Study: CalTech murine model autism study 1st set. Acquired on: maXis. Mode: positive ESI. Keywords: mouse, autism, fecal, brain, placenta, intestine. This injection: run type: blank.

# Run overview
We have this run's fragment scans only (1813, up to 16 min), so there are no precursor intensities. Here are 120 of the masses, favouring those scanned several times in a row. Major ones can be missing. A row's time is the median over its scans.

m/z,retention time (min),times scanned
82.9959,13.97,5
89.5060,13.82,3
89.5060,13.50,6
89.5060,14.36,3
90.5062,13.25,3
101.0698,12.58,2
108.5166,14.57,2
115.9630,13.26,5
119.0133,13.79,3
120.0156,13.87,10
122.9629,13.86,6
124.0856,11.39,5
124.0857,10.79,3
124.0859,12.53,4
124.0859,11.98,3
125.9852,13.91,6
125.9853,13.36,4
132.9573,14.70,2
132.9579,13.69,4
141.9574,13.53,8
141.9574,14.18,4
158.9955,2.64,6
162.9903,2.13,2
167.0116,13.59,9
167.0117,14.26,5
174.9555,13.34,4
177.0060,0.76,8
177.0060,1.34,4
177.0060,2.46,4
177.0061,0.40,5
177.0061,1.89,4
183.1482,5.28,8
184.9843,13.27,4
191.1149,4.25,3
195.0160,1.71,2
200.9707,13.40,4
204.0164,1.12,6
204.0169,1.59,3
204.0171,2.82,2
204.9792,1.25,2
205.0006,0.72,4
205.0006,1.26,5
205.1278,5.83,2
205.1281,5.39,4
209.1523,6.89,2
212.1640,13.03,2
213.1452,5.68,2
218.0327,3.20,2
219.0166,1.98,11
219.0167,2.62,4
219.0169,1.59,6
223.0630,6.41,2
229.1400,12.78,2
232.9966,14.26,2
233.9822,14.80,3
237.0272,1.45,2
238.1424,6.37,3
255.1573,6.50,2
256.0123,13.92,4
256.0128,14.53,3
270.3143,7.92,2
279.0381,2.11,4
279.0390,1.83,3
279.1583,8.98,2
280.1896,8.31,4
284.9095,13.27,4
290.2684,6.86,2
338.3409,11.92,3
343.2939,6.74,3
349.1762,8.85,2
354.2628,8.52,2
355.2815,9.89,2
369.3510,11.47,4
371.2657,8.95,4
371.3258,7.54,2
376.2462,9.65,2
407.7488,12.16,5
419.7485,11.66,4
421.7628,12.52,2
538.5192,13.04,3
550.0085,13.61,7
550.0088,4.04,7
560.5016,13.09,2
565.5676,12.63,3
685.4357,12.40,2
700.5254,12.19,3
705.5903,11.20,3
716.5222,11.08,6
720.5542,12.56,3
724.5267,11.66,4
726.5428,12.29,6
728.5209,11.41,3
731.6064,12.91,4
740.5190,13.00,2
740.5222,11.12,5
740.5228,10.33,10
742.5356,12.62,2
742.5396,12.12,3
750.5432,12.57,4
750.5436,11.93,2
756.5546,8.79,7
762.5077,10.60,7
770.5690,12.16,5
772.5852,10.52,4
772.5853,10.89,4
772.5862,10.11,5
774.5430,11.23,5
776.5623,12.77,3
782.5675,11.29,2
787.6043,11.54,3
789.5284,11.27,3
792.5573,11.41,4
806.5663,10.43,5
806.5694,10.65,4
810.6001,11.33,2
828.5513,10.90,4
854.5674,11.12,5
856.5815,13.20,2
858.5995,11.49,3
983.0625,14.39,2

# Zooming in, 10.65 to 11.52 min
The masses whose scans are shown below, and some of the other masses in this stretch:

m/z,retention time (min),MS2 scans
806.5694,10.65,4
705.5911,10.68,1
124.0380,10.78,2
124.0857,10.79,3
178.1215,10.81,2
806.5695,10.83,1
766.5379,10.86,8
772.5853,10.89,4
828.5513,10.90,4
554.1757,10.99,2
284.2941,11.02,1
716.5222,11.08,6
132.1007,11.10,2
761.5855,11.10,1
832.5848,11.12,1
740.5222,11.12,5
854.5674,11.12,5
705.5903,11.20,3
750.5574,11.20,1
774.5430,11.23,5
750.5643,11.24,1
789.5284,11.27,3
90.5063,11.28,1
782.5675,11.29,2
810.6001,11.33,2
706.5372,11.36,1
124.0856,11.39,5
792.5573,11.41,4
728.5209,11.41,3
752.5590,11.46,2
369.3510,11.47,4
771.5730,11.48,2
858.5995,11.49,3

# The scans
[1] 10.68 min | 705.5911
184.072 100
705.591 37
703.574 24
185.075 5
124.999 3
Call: Ion C39H82N2O6P+, likely [M+H]+ of C39H81N2O6P; structure open. Class: Sphingolipids.
Peak formulas, by exact mass: 705.591: precursor; 184.072: C5H15NO4P+

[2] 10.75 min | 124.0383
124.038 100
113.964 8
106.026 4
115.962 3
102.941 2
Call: Ion formula probably C6H6NO2+. A better scan would help confirm this.

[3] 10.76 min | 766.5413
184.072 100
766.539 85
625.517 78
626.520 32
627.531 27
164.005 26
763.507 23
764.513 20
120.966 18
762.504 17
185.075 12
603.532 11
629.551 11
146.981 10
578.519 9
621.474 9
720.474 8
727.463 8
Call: Ion formula probably C43H77NO8P+. Class: Glycerophospholipids.
Peak formulas, by exact mass: 766.539: precursor; 629.551: C41H73O4+; 627.531: C41H71O4+; 625.517: C41H69O4+; 603.532: C39H71O4+; 184.072: C5H15NO4P+

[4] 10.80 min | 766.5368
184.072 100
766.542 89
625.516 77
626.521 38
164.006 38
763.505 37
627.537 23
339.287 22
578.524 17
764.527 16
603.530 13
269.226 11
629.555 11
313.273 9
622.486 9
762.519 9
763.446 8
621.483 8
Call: Ion formula probably C43H77NO8P+. Class: Glycerophospholipids.
Peak formulas, by exact mass: 766.542: precursor; 625.516: C41H69O4+; 603.530: C39H71O4+; 339.287: C21H39O3+; 313.273: C19H37O3+; 269.226: C20H29+; 184.072: C5H15NO4P+

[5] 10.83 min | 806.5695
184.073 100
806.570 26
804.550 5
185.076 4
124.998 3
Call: [M+H]+ of PC 38:6, C46H80NO8P (rule-based lipid annotation). Only the total of carbons and double bonds is known.
Peak formulas, by exact mass: 806.570: precursor; 184.073: C5H15NO4P+

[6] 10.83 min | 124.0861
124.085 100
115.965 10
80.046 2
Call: Ion formula probably C6H10N3+. A better scan would help confirm this.

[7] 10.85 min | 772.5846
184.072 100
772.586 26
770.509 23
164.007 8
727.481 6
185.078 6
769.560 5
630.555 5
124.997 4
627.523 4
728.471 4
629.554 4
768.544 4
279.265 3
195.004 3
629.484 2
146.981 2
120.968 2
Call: Ion C43H83NO8P+, likely [M+H]+ of C43H82NO8P; structure open. Class: Glycerophospholipids.
Peak formulas, by exact mass: 772.586: precursor; 630.555: C37H77NO4P+; 184.072: C5H15NO4P+

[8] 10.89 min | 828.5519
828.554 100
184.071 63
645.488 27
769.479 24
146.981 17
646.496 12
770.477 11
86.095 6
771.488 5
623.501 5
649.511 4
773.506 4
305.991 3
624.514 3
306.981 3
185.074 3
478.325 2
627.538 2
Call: Appears at about the same time as scan 5, and together they fit one molecule, C46H80NO8P, as [M+H]+ there and [M+Na]+ here. The ion is then C46H80NNaO8P+.
Peak formulas, by exact mass: 828.554: precursor; 771.488: C43H73NaO8P+ (loss of C3H7N); 769.479: C43H71NaO8P+ (loss of C3H9N); 645.488: C43H65O4+; 146.981: C2H5NaO4P+

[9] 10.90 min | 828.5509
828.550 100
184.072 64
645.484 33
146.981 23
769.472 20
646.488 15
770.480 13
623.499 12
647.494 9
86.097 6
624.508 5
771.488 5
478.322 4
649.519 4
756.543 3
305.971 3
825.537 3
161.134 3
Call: Comes out with scan 5, and together they fit one molecule, C46H80NO8P, as [M+H]+ there and [M+Na]+ here. The ion is then C46H80NNaO8P+.
Peak formulas, by exact mass: 828.550: precursor; 771.488: C43H73NaO8P+ (loss of C3H7N); 770.480: C43H72NaO8P+•; 769.472: C43H71NaO8P+ (loss of C3H9N); 649.519: C43H69O4+; 146.981: C2H5NaO4P+; 86.097: C5H12N+

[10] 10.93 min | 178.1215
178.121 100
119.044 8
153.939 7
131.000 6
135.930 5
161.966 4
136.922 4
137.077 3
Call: Ion formula probably C11H16NO+. A better scan would help confirm this.

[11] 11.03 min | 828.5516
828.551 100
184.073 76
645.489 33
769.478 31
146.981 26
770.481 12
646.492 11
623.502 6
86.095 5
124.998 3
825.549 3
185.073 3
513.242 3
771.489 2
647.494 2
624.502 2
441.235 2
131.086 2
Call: Comes out with scan 5, and together they fit one molecule, C46H80NO8P, as [M+H]+ there and [M+Na]+ here. So this ion is probably C46H80NNaO8P+.
Peak formulas, by exact mass: 828.551: precursor; 769.478: C43H71NaO8P+ (loss of C3H9N); 645.489: C43H65O4+; 146.981: C2H5NaO4P+

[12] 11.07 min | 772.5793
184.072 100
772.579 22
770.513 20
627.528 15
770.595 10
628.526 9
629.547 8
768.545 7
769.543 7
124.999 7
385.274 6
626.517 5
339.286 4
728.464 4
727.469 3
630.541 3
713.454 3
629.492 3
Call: Ion C43H83NO8P+, likely [M+H]+ of C43H82NO8P; structure open. Class: Glycerophospholipids.
Peak formulas, by exact mass: 772.579: precursor; 629.547: C41H73O4+; 628.526: C40H70NO4+; 385.274: C25H37O3+; 184.072: C5H15NO4P+; 124.999: C2H6O4P+

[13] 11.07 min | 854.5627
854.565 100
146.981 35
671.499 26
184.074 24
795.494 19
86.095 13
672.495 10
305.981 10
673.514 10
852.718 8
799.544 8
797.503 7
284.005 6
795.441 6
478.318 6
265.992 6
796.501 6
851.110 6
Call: Ion C48H82NNaO8P+, likely [M+Na]+ of C48H82NO8P; structure open. Class: Glycerophospholipids. A better scan would help confirm this.
Peak formulas, by exact mass: 854.565: precursor; 797.503: C45H75NaO8P+ (loss of C3H7N); 796.501: C45H74NaO8P+•; 795.494: C45H73NaO8P+ (loss of C3H9N); 146.981: C2H5NaO4P+

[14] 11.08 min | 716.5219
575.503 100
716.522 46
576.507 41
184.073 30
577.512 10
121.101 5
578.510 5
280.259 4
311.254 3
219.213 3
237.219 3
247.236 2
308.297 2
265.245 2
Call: Ion formula C39H75NO8P+; adduct and structure open. Class: Glycerophospholipids.
Peak formulas, by exact mass: 575.503: C37H67O4+; 184.073: C5H15NO4P+; 121.101: C9H13+

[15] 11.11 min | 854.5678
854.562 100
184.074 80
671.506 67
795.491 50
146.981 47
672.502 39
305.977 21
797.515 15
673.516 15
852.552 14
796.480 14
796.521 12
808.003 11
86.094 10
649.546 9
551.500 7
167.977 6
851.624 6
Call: Ion formula probably C48H82NNaO8P+. Class: Glycerophospholipids.
Peak formulas, by exact mass: 854.562: precursor; 796.480: C44H72NNaO8P+ (loss of C4H10); 795.491: C45H73NaO8P+ (loss of C3H9N); 146.981: C2H5NaO4P+

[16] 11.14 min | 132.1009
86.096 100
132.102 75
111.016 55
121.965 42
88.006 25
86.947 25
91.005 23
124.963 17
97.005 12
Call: Ion formula C6H14NO2+; adduct and structure open. A better scan would help confirm this.

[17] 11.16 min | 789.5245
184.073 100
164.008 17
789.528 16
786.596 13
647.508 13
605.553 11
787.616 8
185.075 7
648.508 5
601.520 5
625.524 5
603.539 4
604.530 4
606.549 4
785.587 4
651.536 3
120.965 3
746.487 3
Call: Ion formula probably C43H76NNaO8P+. What was isolated is the M+1 isotope of that ion.

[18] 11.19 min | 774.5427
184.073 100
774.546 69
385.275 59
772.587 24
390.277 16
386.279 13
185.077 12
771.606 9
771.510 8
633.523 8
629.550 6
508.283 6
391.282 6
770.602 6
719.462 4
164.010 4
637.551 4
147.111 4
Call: Ion formula probably C45H77NO7P+.
Peak formulas, by exact mass: 774.546: precursor; 637.551: C43H73O3+; 633.523: C43H69O3+; 629.550: C41H73O4+; 508.283: C27H43NO6P+; 184.073: C5H15NO4P+; 164.010: C4H7NO4P+

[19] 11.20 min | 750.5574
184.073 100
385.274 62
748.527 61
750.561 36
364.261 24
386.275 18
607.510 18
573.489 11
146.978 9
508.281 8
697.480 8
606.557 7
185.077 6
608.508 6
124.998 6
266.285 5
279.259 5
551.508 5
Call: Ion formula probably C40H81NO9P+. A better scan would help confirm this.
Peak formulas, by exact mass: 750.561: precursor; 606.557: C35H77NO4P+; 573.489: C37H65O4+; 385.274: C25H37O3+; 266.285: C18H36N+; 184.073: C5H15NO4P+; 124.998: C2H6O4P+

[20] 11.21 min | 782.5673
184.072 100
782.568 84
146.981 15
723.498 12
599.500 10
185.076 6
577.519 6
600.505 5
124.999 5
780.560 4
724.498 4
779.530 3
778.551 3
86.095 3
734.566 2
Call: [M+Na]+ of C42H82NO8P. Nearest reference: PC 34:1; the fit is partial. (phosphatidylcholine).
Peak formulas, by exact mass: 146.981: C2H5NaO4P+

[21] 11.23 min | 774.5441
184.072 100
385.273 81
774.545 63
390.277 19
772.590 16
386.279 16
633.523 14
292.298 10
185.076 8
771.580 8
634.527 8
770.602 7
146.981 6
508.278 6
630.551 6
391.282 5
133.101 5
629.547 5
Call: Ion formula probably C45H77NO7P+.
Peak formulas, by exact mass: 774.545: precursor; 633.523: C43H69O3+; 629.547: C41H73O4+; 508.278: C27H43NO6P+; 292.298: C20H38N+; 184.072: C5H15NO4P+; 133.101: C10H13+

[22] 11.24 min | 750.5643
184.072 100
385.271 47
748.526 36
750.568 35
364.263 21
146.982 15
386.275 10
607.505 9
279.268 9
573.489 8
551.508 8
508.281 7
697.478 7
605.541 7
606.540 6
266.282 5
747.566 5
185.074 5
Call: Ion C40H81NO9P+, likely [M+H]+ of C40H80NO9P; structure open. Class: Glycerophospholipids.
Peak formulas, by exact mass: 750.568: precursor; 607.505: C34H72O6P+; 606.540: C38H72NO4+; 573.489: C37H65O4+; 364.263: C25H34NO+; 279.268: C19H35O+; 266.282: C18H36N+; 184.072: C5H15NO4P+

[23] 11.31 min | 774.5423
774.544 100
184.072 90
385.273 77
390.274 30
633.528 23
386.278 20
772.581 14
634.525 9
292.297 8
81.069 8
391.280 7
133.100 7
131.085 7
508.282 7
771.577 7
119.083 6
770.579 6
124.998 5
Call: Ion formula C45H77NO7P+; adduct and structure open. Class: Glycerophospholipids.
Peak formulas, by exact mass: 774.544: precursor; 508.282: C27H43NO6P+; 390.274: C20H41NO4P+; 292.297: C20H38N+; 184.072: C5H15NO4P+; 133.100: C10H13+; 131.085: C10H11+; 124.998: C2H6O4P+; 81.069: C6H9+

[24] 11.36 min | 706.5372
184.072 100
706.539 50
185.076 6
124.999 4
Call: [M+H]+ of PC 30:0, C38H76NO8P (rule-based lipid annotation).
Peak formulas, by exact mass: 706.539: precursor; 184.072: C5H15NO4P+

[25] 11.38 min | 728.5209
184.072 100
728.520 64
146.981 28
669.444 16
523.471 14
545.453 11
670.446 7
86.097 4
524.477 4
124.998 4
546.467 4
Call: Appears at about the same time as scan 24, and the two masses fit one molecule, C38H76NO8P, as [M+H]+ there and [M+Na]+ here. That would make the ion C38H76NNaO8P+.
Peak formulas, by exact mass: 728.520: precursor; 669.444: C35H67NaO8P+ (loss of C3H9N); 146.981: C2H5NaO4P+

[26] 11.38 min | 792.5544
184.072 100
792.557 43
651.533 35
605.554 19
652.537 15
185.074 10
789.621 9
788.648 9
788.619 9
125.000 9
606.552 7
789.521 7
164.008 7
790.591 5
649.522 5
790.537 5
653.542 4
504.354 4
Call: Ion formula C45H79NO8P+; adduct and structure open. Class: Glycerophospholipids.
Peak formulas, by exact mass: 792.557: precursor; 651.533: C43H71O4+; 605.554: C42H71NO+•; 184.072: C5H15NO4P+; 125.000: C2H6O4P+

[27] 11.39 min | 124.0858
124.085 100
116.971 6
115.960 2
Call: Ion formula probably C6H10N3+. A better scan would help confirm this.

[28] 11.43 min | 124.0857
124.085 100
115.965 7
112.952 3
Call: Ion formula probably C6H10N3+. A better scan would help confirm this.

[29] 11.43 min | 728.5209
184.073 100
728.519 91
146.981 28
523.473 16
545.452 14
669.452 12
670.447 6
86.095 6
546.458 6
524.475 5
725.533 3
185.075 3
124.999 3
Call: Appears at about the same time as scan 24, and together they fit one molecule, C38H76NO8P, as [M+H]+ there and [M+Na]+ here. The ion is then C38H76NNaO8P+.
Peak formulas, by exact mass: 728.519: precursor; 146.981: C2H5NaO4P+; 86.095: C5H12N+

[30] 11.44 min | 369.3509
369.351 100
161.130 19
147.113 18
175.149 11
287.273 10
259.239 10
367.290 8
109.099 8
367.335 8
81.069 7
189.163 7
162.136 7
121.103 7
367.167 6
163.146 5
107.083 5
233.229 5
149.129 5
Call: Ion formula C27H45+; adduct and structure open. A better scan would help confirm this.

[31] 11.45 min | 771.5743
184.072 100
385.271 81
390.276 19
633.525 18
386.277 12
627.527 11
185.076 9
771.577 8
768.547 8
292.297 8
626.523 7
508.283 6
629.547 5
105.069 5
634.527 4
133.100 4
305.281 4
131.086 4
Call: Ion formula probably C43H81NO8P+.

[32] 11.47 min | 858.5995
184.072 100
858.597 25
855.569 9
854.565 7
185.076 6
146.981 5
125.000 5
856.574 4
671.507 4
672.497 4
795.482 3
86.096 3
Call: Lipid PC 42:8 (C50H84NO8P, [M+H]+); chains and positions are not fixed.
Peak formulas, by exact mass: 858.597: precursor; 184.072: C5H15NO4P+; 125.000: C2H6O4P+

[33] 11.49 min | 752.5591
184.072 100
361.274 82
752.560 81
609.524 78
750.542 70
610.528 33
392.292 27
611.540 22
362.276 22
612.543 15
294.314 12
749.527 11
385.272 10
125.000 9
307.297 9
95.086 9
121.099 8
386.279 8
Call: Ion formula probably C43H79NO7P+.
Peak formulas, by exact mass: 752.560: precursor; 612.543: C37H75NO3P+; 611.540: C41H71O3+; 386.279: C21H41NO3P+; 361.274: C23H37O3+; 307.297: C21H39O+; 294.314: C20H40N+; 184.072: C5H15NO4P+; 125.000: C2H6O4P+; 95.086: C7H11+

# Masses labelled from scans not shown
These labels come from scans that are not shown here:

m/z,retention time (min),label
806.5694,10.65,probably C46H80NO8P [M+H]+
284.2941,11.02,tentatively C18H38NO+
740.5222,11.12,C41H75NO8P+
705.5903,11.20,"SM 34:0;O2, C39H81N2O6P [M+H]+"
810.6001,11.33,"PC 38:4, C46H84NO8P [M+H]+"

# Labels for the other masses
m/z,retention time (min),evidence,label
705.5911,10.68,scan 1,probably C39H81N2O6P [M+H]+
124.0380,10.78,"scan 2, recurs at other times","tentatively C6H6NO2+ (perhaps background, or a peak's tail)"
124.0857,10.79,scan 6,tentatively C6H10N3+
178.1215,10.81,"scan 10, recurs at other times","tentatively C11H16NO+ (perhaps background, or a peak's tail)"
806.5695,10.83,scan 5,"PC 38:6, C46H80NO8P [M+H]+"
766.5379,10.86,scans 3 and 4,tentatively C43H77NO8P+
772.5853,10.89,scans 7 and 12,probably C43H82NO8P [M+H]+
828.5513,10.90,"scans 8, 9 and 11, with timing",probably [M+Na]+ of the molecule that gives 806.5695 (PC 38:6)
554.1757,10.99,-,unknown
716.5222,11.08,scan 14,C39H75NO8P+
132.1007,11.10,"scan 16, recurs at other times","probably C6H14NO2+ (perhaps background, or a peak's tail)"
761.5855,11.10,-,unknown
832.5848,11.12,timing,probably [M+H]+ of the molecule that gives 854.5674 (C48H82NO8P)
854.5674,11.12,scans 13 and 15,probably C48H82NO8P [M+Na]+
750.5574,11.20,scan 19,tentatively C40H81NO9P+
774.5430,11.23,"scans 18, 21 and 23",tentatively C45H77NO7P+
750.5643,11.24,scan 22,probably C40H80NO9P [M+H]+
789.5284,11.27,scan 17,perhaps an isotope peak of C43H76NNaO8P+
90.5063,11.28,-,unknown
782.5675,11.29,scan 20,"tentatively PC 34:1 or an isomer, C42H82NO8P [M+Na]+"
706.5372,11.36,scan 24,"PC 30:0, C38H76NO8P [M+H]+"
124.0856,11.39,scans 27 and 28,tentatively C6H10N3+
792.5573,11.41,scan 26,C45H79NO8P+
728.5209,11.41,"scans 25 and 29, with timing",probably [M+Na]+ of the molecule that gives 706.5372 (PC 30:0)
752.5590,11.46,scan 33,tentatively C43H79NO7P+
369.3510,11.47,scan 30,probably C27H45+
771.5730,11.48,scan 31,perhaps an isotope peak of C43H81NO8P+
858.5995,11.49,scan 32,"PC 42:8, C50H84NO8P [M+H]+"

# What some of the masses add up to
- At 10.83 min, 2 masses probably come from one molecule, PC 38:6 (C46H80NO8P): 806.5695 [M+H]+ and 828.5513 [M+Na]+.
- At 11.12 min, 2 masses probably come from one molecule, C48H82NO8P: 854.5674 [M+Na]+ and 832.5848 [M+H]+.
- At 11.36 min, 2 masses probably come from one molecule, PC 30:0 (C38H76NO8P): 706.5372 [M+H]+ and 728.5209 [M+Na]+.